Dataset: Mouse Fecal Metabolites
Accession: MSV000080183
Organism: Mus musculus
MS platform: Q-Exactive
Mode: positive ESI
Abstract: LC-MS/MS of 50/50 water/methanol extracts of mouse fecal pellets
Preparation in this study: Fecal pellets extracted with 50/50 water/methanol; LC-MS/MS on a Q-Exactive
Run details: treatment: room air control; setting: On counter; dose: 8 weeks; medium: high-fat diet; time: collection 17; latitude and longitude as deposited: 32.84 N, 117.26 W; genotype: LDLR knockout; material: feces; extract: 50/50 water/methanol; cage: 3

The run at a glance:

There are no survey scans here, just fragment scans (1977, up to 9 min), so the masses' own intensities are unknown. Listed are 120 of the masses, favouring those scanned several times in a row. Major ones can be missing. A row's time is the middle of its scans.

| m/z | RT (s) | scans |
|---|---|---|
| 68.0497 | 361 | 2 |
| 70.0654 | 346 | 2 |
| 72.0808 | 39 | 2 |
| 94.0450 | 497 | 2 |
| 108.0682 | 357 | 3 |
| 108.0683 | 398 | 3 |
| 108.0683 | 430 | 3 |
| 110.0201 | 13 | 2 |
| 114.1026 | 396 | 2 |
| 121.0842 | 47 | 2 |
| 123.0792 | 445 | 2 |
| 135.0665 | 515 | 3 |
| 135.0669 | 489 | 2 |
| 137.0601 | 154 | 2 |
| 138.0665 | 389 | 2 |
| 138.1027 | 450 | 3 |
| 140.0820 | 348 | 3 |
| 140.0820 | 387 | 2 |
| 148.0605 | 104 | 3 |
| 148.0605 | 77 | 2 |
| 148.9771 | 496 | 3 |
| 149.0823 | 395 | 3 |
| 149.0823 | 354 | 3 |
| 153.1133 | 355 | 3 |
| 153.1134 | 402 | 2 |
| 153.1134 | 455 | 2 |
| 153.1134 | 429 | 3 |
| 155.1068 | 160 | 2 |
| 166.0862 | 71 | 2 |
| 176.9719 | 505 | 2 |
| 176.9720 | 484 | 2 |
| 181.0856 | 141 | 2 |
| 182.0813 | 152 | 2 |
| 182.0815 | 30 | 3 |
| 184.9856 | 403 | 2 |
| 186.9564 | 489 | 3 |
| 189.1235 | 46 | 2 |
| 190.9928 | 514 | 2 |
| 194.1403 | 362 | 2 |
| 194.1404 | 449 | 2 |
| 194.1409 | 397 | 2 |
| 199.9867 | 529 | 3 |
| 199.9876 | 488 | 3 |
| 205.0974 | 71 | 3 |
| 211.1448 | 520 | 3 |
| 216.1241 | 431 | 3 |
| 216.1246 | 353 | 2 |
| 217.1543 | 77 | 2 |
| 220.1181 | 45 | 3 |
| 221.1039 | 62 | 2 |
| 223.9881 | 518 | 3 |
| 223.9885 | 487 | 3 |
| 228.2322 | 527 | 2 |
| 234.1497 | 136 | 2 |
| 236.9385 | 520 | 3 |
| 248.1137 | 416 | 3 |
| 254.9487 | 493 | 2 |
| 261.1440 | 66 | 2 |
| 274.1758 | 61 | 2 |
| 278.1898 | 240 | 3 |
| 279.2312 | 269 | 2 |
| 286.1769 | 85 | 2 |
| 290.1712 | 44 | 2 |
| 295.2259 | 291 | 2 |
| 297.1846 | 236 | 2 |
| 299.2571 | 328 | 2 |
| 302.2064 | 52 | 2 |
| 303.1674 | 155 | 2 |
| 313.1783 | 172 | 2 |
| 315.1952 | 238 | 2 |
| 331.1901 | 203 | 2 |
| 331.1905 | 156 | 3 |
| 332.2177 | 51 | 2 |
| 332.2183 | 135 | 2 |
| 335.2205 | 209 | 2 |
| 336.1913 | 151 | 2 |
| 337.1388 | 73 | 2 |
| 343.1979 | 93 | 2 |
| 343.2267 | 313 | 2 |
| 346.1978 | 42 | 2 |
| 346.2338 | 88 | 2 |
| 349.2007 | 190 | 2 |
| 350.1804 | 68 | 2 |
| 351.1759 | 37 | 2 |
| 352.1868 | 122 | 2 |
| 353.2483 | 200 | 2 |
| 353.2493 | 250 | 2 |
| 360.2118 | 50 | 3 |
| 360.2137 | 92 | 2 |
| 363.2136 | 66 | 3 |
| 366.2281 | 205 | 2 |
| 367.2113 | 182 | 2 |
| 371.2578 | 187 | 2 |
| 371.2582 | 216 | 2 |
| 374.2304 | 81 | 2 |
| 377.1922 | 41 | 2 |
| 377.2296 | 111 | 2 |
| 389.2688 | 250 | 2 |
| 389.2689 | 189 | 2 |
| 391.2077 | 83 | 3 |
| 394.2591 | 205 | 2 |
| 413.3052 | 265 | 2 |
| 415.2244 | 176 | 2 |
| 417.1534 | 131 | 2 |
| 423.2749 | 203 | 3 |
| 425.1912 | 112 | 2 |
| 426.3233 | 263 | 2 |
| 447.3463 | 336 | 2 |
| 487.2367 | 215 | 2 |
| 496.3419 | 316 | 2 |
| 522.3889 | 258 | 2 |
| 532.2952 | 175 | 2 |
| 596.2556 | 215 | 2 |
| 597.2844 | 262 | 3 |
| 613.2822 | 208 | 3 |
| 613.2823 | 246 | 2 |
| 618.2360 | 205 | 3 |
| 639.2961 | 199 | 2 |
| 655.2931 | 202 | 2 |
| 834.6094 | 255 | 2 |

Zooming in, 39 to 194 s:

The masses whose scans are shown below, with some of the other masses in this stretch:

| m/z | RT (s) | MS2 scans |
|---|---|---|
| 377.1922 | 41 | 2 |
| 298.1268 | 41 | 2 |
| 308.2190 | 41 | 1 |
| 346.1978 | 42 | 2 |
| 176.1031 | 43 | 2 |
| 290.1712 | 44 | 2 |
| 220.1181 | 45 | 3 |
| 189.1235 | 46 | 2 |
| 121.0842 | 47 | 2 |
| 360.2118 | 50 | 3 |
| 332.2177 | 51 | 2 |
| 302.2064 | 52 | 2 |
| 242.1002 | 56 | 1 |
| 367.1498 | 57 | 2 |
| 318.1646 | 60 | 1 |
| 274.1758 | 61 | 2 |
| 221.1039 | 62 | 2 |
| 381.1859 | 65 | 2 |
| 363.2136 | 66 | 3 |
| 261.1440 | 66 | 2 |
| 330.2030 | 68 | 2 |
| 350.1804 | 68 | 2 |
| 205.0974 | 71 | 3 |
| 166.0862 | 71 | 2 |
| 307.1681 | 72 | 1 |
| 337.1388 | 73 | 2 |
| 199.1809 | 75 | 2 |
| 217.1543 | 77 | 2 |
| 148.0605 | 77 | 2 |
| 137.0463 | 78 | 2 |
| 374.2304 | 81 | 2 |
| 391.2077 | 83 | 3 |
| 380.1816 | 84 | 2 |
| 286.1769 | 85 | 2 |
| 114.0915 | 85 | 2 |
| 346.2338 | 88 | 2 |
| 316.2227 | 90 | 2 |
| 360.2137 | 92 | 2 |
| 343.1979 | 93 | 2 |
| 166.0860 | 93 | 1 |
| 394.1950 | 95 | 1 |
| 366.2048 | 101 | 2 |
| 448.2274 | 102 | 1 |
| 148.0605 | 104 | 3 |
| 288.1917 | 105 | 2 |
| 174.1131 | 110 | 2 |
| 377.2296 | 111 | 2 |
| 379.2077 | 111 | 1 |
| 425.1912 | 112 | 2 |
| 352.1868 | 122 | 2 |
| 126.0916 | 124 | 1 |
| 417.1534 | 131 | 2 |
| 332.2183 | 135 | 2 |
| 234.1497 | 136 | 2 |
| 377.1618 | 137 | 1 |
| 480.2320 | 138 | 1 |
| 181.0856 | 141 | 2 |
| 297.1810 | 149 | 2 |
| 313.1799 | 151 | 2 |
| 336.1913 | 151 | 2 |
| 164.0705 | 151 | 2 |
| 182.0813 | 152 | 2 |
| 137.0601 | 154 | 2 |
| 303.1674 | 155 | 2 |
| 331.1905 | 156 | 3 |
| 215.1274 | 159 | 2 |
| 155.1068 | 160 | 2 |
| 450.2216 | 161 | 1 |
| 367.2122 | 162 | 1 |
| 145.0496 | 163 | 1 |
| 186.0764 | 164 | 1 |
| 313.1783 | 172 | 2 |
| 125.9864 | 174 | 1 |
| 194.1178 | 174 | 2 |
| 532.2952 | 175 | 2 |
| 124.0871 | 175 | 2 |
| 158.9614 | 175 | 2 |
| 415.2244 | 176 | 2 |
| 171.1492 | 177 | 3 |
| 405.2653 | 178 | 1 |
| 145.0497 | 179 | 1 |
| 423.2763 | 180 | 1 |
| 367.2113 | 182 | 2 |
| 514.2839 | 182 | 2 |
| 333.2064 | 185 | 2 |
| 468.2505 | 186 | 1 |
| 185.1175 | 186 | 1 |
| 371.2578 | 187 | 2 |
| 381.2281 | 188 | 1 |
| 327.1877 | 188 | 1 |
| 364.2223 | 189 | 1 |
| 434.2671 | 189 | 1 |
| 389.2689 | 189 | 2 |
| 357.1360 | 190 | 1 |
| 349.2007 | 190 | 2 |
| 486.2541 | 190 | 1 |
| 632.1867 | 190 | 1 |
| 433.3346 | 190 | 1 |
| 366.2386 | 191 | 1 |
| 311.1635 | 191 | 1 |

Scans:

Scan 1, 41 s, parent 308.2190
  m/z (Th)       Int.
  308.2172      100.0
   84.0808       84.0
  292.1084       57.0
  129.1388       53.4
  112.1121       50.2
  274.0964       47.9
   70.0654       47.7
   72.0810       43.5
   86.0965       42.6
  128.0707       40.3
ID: Tentative composition C13H30N3O5+.
Peaks: 70.0654 C4H8N+; 72.0810 C4H10N+; 84.0808 C5H10N+; 86.0965 C5H12N+; 112.1121 C7H14N+; 128.0707 C6H10NO2+; 129.1388 C7H17N2+; 308.2172 C13H30N3O5+ precursor
Chance of each structure for C13H29N3O5 [M+H]+: NCCCNCCCCNCC(=O)C(O)C(O)C(O)CO (in silico) (0.12); none of these (0.88)

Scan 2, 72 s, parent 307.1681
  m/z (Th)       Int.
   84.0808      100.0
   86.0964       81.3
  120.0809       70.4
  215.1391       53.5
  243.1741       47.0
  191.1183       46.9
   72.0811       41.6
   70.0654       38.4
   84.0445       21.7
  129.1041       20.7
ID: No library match. Tentative formulas, best first: C13H27N2O4S+ 0.10. Low-mass fragments fit 120.0809 C8H10N+, 86.0964 C5H12N+, 84.0808 C5H10N+, 84.0445 C4H6NO+, 72.0811 C4H10N+, 70.0654 C4H8N+. Possible markers: 120.0809 (phenylalanine immonium), 86.0964 (leucine or isoleucine immonium), 84.0808 (lysine or pipecolate immonium).

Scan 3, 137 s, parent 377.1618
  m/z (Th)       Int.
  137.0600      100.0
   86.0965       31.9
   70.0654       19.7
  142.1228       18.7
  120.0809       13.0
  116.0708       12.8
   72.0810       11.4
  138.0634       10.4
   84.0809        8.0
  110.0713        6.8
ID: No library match. Tentative formulas, best first: C18H22FN4O4+ 0.12. Low-mass fragments fit 120.0809 C8H10N+, 116.0708 C5H10NO2+, 86.0965 C5H12N+, 84.0809 C5H10N+, 72.0810 C4H10N+, 70.0654 C4H8N+. Possible markers: 86.0965 (leucine or isoleucine immonium), 70.0654 (proline immonium).

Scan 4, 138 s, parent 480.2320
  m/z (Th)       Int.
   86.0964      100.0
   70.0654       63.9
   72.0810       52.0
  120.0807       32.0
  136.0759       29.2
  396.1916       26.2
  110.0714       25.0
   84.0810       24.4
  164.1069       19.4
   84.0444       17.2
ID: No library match. Formula: undetermined. Low-mass fragments fit 120.0807 C8H10N+, 86.0964 C5H12N+, 84.0810 C5H10N+, 84.0444 C4H6NO+, 72.0810 C4H10N+, 70.0654 C4H8N+. Possible markers: 120.0807 (phenylalanine immonium), 86.0964 (leucine or isoleucine immonium), 84.0810 (lysine or pipecolate immonium).

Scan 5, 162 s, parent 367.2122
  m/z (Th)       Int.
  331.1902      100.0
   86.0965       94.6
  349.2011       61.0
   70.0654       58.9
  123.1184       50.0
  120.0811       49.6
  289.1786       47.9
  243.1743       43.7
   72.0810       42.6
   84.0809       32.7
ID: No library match. Tentative formulas, best first: C21H27N4O2+ 0.42. Neutral losses: H2O to 349.2011, 2 H2O to 331.1902. Low-mass fragments fit 120.0811 C8H10N+, 86.0965 C5H12N+, 84.0809 C5H10N+, 72.0810 C4H10N+, 70.0654 C4H8N+. Possible markers: 120.0811 (phenylalanine immonium), 86.0965 (leucine or isoleucine immonium), 84.0809 (lysine or pipecolate immonium).

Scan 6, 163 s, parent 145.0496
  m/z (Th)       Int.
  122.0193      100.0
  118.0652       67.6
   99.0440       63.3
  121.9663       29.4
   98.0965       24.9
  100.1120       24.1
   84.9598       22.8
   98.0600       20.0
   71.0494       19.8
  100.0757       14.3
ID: Ion formula C6H9O4+; adduct and structure open. Much of the strong signal is not assigned to this ion.

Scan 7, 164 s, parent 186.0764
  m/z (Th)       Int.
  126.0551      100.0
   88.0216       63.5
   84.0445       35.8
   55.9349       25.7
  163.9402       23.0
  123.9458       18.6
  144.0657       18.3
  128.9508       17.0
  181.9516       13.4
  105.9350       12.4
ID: Ion formula C8H12NO4+; adduct and structure open.

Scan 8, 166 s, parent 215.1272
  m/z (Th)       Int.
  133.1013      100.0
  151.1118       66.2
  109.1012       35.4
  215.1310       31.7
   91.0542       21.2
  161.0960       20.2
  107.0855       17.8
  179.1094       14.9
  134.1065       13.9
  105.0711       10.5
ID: Tentatively the lipid FA 11:2;O2 (C11H18O4, [M+H]+).
Peaks: 91.0542 C7H7+; 105.0711 C8H9+; 107.0855 C8H11+; 109.1012 C8H13+; 133.1013 C10H13+; 151.1118 C10H15O+ (CH2O2 + H2O lost); 161.0960 C11H13O+ (3 H2O lost)

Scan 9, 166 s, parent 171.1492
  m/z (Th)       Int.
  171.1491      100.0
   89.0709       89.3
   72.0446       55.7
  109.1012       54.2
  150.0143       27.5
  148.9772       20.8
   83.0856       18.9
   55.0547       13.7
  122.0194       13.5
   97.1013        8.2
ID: [M+H]+ of C9H18N2O; best candidate, uncertain: 3-Cyclohexyl-1,1-dimethylurea, CN(C)C(=O)NC1CCCCC1.
Peaks: 55.0547 C4H7+; 72.0446 C3H6NO+ (C6H13N lost); 83.0856 C6H11+ (C3H8N2O lost); 89.0709 C3H9N2O+ (C6H10 lost); 97.1013 C7H13+ (C2H6N2O lost); 109.1012 C8H13+ (CH6N2O lost); 171.1491 C9H19N2O+ precursor
Chance of each structure for C9H18N2O [M+H]+: 3-Cyclohexyl-1,1-dimethylurea, CN(C)C(=O)NC1CCCCC1 (0.61); none of these (0.39)

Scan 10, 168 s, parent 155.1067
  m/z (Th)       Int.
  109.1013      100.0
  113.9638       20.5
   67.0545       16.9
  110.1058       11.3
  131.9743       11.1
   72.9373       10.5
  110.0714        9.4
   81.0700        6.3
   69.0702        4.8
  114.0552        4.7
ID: C9H15O2+; most likely C9H14O2 as [M+H]+. No structure assigned. A better scan would help confirm this.
Peaks: 67.0545 C5H7+ (C4H8O2 lost); 69.0702 C5H9+ (C4H6O2 lost); 81.0700 C6H9+ (C3H6O2 lost); 109.1013 C8H13+ (CH2O2 lost)

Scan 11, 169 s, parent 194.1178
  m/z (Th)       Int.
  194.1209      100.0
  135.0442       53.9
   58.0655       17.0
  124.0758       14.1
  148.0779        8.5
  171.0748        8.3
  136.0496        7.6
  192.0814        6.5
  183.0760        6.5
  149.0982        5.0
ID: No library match. Tentative formulas, best first: C11H16NO2+ 0.69. Top candidate: [M+H]+ of C11H15NO2. If C11H16NO2+: fragment formulas: 135.0442 C8H7O2+, 124.0758 C7H10NO+, 58.0655 C3H8N+. Neutral losses: C3H9N to 135.0442.

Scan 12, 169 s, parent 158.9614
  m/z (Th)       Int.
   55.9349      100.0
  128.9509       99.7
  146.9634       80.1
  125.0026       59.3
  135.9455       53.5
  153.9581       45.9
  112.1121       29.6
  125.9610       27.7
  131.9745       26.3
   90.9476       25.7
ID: Likely salt cluster ion.

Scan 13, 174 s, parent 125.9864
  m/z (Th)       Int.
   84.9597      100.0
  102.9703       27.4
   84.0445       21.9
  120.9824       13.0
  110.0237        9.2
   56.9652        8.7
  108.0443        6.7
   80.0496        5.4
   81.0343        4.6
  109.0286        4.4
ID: Reads as calcium adduct ion (CaC3H4NO2+).

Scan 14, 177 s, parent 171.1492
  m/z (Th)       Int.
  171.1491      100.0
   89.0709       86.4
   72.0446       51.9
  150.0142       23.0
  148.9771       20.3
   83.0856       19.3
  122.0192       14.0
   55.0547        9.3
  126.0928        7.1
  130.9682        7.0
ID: [M+H]+ of C9H18N2O; best candidate, uncertain: 3-Cyclohexyl-1,1-dimethylurea, CN(C)C(=O)NC1CCCCC1.
Peaks: 55.0547 C4H7+; 72.0446 C3H6NO+ (C6H13N lost); 83.0856 C6H11+ (C3H8N2O lost); 89.0709 C3H9N2O+ (C6H10 lost); 171.1491 C9H19N2O+ precursor
Chance of each structure for C9H18N2O [M+H]+: 3-Cyclohexyl-1,1-dimethylurea, CN(C)C(=O)NC1CCCCC1 (0.62); none of these (0.38)

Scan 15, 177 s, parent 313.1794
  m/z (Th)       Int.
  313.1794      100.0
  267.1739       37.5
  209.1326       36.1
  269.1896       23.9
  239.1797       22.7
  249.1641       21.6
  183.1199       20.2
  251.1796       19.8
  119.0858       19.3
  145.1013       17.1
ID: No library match. Formula: undetermined. Neutral losses: CO2 to 269.1896, CH2O2 to 267.1739, CH2O2 + H2O to 249.1641, C2H2O3 to 239.1797. Low-mass fragments fit 145.1013 C11H13+, 119.0858 C9H11+.

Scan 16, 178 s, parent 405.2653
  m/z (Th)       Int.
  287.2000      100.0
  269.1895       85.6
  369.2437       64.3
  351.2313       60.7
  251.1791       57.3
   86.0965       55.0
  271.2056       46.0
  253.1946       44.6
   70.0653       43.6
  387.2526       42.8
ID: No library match. Formula: undetermined. Neutral losses: 2 H2O to 369.2437. Low-mass fragments fit 86.0965 C5H12N+, 70.0653 C4H8N+. Possible markers: 86.0965 (leucine or isoleucine immonium), 70.0653 (proline immonium).

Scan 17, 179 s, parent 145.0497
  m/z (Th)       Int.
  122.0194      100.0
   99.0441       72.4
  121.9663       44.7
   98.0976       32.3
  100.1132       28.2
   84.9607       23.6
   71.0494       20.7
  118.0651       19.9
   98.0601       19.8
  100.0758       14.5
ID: Ion formula C6H9O4+; adduct and structure open. Much of the strong signal is not assigned to this ion.

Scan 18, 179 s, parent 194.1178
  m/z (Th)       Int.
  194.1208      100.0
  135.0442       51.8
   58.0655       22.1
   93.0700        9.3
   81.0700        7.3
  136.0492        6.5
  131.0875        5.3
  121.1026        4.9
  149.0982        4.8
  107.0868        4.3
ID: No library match. Tentative formulas, best first: C11H16NO2+ 0.84. Top candidate: [M+H]+ of C11H15NO2. If C11H16NO2+: assigned ions: 135.0442 C8H7O2+, 93.0700 C7H9+, 81.0700 C6H9+, 58.0655 C3H8N+. Neutral losses: C3H9N to 135.0442.

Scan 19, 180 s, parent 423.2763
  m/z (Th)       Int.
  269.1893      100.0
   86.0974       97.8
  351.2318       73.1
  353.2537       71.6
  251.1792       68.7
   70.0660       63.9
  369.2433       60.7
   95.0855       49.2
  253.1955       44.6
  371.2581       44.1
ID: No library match. Formula: undetermined. Neutral losses: 3 H2O to 369.2433. Low-mass fragments fit 95.0855 C7H11+, 86.0974 C5H12N+, 70.0660 C4H8N+. Possible markers: 86.0974 (leucine or isoleucine immonium), 70.0660 (proline immonium).

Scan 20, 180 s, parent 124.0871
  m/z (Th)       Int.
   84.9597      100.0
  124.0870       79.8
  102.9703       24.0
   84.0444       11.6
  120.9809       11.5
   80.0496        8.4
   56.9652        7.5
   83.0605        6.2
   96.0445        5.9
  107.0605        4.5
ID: Tentative composition C6H10N3+.

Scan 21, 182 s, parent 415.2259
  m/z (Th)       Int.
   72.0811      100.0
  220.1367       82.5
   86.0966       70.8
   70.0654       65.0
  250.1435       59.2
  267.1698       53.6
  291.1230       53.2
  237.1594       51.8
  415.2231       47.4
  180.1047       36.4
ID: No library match. Formula: undetermined. Low-mass fragments fit 86.0966 C5H12N+, 72.0811 C4H10N+, 70.0654 C4H8N+. Possible markers: 86.0966 (leucine or isoleucine immonium), 70.0654 (proline immonium).

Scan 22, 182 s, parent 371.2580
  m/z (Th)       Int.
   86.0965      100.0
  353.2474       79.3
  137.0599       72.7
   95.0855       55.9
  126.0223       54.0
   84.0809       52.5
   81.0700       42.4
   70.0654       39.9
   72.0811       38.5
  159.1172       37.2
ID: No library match. Formula: undetermined. Neutral losses: H2O to 353.2474. Low-mass fragments fit 159.1172 C12H15+, 95.0855 C7H11+, 86.0965 C5H12N+, 84.0809 C5H10N+, 81.0700 C6H9+, 72.0811 C4H10N+, 70.0654 C4H8N+. Possible markers: 86.0965 (leucine or isoleucine immonium), 84.0809 (lysine or pipecolate immonium), 70.0654 (proline immonium).

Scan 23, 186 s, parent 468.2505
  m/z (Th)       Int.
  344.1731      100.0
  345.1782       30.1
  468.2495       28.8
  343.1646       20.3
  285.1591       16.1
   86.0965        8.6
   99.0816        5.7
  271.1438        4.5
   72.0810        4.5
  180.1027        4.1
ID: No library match. Formula: undetermined. Low-mass fragments fit 99.0816 C6H11O+, 86.0965 C5H12N+.

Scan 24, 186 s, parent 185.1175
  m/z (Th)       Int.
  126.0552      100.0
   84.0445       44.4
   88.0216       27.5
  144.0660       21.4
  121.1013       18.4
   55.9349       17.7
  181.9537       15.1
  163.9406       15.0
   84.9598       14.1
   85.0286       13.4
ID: Ion formula C10H17O3+; adduct and structure open. A better scan would help confirm this. Much of the strong signal is not assigned to this ion.

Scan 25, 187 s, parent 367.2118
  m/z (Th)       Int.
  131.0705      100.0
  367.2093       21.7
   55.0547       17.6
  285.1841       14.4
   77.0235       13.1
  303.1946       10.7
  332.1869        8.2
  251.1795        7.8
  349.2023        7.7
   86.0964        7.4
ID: Tentative composition C20H31O6+.
Peaks: 55.0547 C4H7+; 77.0235 C2H5O3+; 131.0705 C6H11O3+; 251.1795 C19H23+; 285.1841 C19H25O2+; 303.1946 C19H27O3+ (CH2O2 + H2O lost); 349.2023 C20H29O5+ (H2O lost); 367.2093 C20H31O6+ precursor

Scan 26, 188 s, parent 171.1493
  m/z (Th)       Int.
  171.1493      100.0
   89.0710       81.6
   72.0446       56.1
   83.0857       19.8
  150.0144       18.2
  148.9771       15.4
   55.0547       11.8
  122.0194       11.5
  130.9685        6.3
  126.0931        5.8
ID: [M+H]+ of C9H18N2O; best candidate, uncertain: 3-Cyclohexyl-1,1-dimethylurea, CN(C)C(=O)NC1CCCCC1.
Peaks: 55.0547 C4H7+; 72.0446 C3H6NO+ (C6H13N lost); 83.0857 C6H11+ (C3H8N2O lost); 89.0710 C3H9N2O+ (C6H10 lost); 171.1493 C9H19N2O+ precursor
Chance of each structure for C9H18N2O [M+H]+: 3-Cyclohexyl-1,1-dimethylurea, CN(C)C(=O)NC1CCCCC1 (0.62); none of these (0.38)

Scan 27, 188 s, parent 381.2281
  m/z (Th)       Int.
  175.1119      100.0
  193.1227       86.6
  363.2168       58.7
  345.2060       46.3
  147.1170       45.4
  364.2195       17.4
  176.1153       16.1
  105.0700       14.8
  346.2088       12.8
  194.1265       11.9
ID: C21H33O6+; most likely C21H32O6 as [M+H]+. No structure assigned.
Peaks: 105.0700 C8H9+; 147.1170 C11H15+; 175.1119 C12H15O+; 193.1227 C12H17O2+; 345.2060 C21H29O4+ (2 H2O lost); 363.2168 C21H31O5+ (H2O lost)

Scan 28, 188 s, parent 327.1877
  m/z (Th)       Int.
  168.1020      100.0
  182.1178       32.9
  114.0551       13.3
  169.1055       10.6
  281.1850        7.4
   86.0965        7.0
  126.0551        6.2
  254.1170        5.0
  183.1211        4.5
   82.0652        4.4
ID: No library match. Tentative formulas, best first: C11H27N4O7+ 0.11. Low-mass fragments fit 114.0551 C5H8NO2+, 86.0965 C5H12N+.

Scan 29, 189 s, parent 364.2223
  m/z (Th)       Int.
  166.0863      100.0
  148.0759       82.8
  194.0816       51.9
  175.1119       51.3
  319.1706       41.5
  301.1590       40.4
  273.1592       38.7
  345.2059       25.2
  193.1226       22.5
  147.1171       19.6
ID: Tentative composition C19H30N3O4+.
Peaks: 147.1171 C11H15+; 148.0759 C9H10NO+; 166.0863 C9H12NO2+; 175.1119 C12H15O+; 193.1226 C12H17O2+; 194.0816 C10H12NO3+; 273.1592 C16H21N2O2+ (C3H9NO2 lost); 345.2059 C19H27N3O3+•

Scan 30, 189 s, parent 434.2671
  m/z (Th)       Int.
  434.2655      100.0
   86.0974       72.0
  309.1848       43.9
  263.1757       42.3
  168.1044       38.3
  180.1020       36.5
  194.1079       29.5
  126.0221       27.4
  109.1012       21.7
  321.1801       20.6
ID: Ion formula C23H36N3O5+; adduct and structure open. A better scan would help confirm this.
Peaks: 86.0974 C5H12N+; 109.1012 C8H13+; 180.1020 C10H14NO2+; 194.1079 C15H14+•; 263.1757 C15H23N2O2+; 309.1848 C21H25O2+; 321.1801 C17H25N2O4+; 434.2655 C23H36N3O5+ precursor

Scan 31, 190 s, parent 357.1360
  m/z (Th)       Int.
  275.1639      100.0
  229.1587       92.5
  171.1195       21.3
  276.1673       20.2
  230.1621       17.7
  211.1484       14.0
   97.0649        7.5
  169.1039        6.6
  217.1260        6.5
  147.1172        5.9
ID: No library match. Formula: undetermined. Low-mass fragments fit 147.1172 C11H15+.

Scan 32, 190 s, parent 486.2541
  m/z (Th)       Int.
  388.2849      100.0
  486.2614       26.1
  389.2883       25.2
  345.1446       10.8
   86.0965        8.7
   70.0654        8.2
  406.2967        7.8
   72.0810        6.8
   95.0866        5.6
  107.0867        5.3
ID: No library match. Formula: undetermined. Low-mass fragments fit 107.0867 C8H11+, 95.0866 C7H11+, 86.0965 C5H12N+, 72.0810 C4H10N+, 70.0654 C4H8N+.

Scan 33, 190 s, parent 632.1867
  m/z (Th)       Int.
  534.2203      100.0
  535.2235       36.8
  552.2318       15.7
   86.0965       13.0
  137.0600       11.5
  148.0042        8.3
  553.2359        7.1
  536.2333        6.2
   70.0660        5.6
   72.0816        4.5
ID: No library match. Formula: undetermined. Neutral losses: SO3 to 552.2318. Low-mass fragments fit 86.0965 C5H12N+, 70.0660 C4H8N+.

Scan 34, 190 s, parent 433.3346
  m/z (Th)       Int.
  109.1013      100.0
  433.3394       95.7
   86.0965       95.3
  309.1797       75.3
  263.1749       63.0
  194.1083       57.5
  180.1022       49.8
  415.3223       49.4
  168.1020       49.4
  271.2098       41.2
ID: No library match. Formula: undetermined. Neutral losses: H2O to 415.3223. Low-mass fragments fit 109.1013 C8H13+, 86.0965 C5H12N+. Possible markers: 86.0965 (leucine or isoleucine immonium).

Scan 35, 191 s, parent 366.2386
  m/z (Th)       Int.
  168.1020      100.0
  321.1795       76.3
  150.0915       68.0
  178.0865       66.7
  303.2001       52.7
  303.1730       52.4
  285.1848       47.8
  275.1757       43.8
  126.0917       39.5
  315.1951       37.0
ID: Reads as calcium adduct ion (CaC15H38N2O5+).

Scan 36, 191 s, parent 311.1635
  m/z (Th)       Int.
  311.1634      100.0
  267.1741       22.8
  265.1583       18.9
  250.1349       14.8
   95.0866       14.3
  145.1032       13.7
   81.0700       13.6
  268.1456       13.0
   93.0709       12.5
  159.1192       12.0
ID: Tentative composition C20H23O3+. This spectrum alone may not be enough to confirm it.

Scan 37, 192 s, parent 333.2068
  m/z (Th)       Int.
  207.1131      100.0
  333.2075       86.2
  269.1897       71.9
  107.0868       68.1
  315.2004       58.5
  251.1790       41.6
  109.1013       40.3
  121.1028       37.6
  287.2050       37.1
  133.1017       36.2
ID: C20H29O4+; most likely C20H28O4 as [M+H]+. No structure assigned.
Peaks: 109.1013 C8H13+; 133.1017 C10H13+; 251.1790 C19H23+; 269.1897 C19H25O+ (CH2O2 + H2O lost); 333.2075 C20H29O4+ precursor

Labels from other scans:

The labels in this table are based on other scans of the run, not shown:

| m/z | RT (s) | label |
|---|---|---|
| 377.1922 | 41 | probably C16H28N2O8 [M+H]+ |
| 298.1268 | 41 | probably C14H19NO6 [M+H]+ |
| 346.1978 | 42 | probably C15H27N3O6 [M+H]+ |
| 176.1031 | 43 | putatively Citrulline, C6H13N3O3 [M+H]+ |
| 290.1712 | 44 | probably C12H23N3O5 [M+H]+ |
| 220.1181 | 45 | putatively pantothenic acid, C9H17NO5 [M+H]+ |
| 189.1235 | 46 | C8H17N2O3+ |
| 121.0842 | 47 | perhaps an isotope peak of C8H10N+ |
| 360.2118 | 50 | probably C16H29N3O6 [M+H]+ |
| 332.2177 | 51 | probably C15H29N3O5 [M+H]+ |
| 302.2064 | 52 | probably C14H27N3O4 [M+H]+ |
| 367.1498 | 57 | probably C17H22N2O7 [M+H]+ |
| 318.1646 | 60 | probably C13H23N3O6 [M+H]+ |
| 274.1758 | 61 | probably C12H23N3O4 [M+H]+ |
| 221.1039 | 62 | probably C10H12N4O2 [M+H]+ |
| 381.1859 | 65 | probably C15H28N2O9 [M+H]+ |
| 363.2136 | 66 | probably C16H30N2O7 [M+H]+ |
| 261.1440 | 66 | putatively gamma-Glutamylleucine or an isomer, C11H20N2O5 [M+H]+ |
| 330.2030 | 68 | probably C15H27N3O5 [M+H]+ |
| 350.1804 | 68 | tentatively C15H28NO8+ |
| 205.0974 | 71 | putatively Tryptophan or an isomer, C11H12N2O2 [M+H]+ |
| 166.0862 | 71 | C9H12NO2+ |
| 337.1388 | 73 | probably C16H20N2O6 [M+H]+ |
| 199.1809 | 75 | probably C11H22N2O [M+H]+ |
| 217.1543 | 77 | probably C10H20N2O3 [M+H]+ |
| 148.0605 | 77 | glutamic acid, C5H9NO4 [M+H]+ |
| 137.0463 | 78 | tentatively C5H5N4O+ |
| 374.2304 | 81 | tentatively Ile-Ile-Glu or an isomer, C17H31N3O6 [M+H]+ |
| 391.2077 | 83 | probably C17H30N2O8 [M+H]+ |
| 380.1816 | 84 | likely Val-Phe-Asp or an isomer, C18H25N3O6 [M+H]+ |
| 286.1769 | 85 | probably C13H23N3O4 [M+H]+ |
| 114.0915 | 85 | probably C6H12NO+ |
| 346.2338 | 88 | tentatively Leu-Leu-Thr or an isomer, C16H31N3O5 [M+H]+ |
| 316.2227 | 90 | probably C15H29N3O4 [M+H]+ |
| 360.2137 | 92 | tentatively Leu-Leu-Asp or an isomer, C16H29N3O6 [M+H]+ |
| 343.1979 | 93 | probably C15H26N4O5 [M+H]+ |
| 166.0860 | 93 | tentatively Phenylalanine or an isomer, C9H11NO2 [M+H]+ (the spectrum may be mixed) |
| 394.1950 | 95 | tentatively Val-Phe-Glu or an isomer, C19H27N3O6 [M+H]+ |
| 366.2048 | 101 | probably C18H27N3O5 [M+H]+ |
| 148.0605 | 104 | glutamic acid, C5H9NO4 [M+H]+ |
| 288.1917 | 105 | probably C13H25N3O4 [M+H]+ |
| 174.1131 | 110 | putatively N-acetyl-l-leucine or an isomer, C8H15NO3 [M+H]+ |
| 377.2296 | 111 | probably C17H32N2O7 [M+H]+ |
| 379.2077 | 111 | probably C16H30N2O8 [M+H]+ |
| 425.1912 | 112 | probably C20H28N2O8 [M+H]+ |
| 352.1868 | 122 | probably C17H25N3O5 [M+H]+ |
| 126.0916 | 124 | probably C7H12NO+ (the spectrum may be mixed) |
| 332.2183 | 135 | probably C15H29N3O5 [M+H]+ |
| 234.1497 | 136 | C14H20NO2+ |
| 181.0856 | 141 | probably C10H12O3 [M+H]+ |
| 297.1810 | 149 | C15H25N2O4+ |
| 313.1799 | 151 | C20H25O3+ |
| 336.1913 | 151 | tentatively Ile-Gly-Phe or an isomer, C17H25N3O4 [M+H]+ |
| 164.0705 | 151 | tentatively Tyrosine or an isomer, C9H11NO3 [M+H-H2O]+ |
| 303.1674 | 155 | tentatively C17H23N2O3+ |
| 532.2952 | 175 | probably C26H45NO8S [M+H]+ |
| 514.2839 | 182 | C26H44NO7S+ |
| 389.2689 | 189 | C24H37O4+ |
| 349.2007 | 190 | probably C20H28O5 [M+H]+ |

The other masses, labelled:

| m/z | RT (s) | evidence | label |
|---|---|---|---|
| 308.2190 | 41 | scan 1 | tentatively C13H30N3O5+ |
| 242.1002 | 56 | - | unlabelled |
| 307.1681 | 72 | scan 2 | unlabelled |
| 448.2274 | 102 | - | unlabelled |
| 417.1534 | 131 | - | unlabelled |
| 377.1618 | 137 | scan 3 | unlabelled |
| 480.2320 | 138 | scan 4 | unlabelled |
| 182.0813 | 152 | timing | probably [M+H]+ of the molecule that gives 164.0705 (tentatively Tyrosine or an isomer) |
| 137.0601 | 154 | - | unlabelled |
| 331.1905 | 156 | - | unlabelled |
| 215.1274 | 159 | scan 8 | tentatively FA 11:2;O2, C11H18O4 [M+H]+ |
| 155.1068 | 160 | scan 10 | probably C9H14O2 [M+H]+ |
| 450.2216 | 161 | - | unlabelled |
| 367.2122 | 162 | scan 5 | unlabelled |
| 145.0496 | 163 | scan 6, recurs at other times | probably C6H9O4+ (the spectrum may be mixed) (perhaps background, or a peak's tail) |
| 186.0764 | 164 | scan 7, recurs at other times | probably C8H12NO4+ (perhaps background, or a peak's tail) |
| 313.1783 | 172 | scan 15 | unlabelled |
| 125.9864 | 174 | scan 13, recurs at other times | probably a calcium adduct ion (perhaps background, or a peak's tail) |
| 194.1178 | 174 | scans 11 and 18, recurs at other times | unlabelled (perhaps background, or a peak's tail) |
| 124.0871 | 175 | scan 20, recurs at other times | tentatively C6H10N3+ (perhaps background, or a peak's tail) |
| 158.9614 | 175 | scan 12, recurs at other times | probably a salt cluster ion (perhaps background, or a peak's tail) |
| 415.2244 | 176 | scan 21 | unlabelled |
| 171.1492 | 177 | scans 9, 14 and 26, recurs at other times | tentatively 3-Cyclohexyl-1,1-dimethylurea, C9H18N2O [M+H]+ (perhaps background, or a peak's tail) |
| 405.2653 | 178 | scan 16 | unlabelled |
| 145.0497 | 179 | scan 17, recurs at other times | probably C6H9O4+ (the spectrum may be mixed) (perhaps background, or a peak's tail) |
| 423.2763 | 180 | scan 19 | unlabelled |
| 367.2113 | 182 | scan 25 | tentatively C20H31O6+ |
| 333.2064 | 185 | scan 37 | probably C20H28O4 [M+H]+ |
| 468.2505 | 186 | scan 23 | unlabelled |
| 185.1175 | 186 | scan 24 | probably C10H17O3+ (the spectrum may be mixed) |
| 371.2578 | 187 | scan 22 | unlabelled |
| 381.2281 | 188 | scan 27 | probably C21H32O6 [M+H]+ |
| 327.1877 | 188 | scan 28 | unlabelled |
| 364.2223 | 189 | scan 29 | tentatively C19H30N3O4+ |
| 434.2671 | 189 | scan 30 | probably C23H36N3O5+ |
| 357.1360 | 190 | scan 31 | unlabelled |
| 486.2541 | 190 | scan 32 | unlabelled |
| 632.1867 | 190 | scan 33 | unlabelled |
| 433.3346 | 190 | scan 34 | unlabelled |
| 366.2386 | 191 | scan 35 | probably a calcium adduct ion |
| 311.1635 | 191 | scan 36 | tentatively C20H23O3+ |

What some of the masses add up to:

- At 151 s, 2 masses probably come from one molecule, tentatively Tyrosine or an isomer (C9H11NO3): 164.0705 [M+H-H2O]+ and 182.0813 [M+H]+.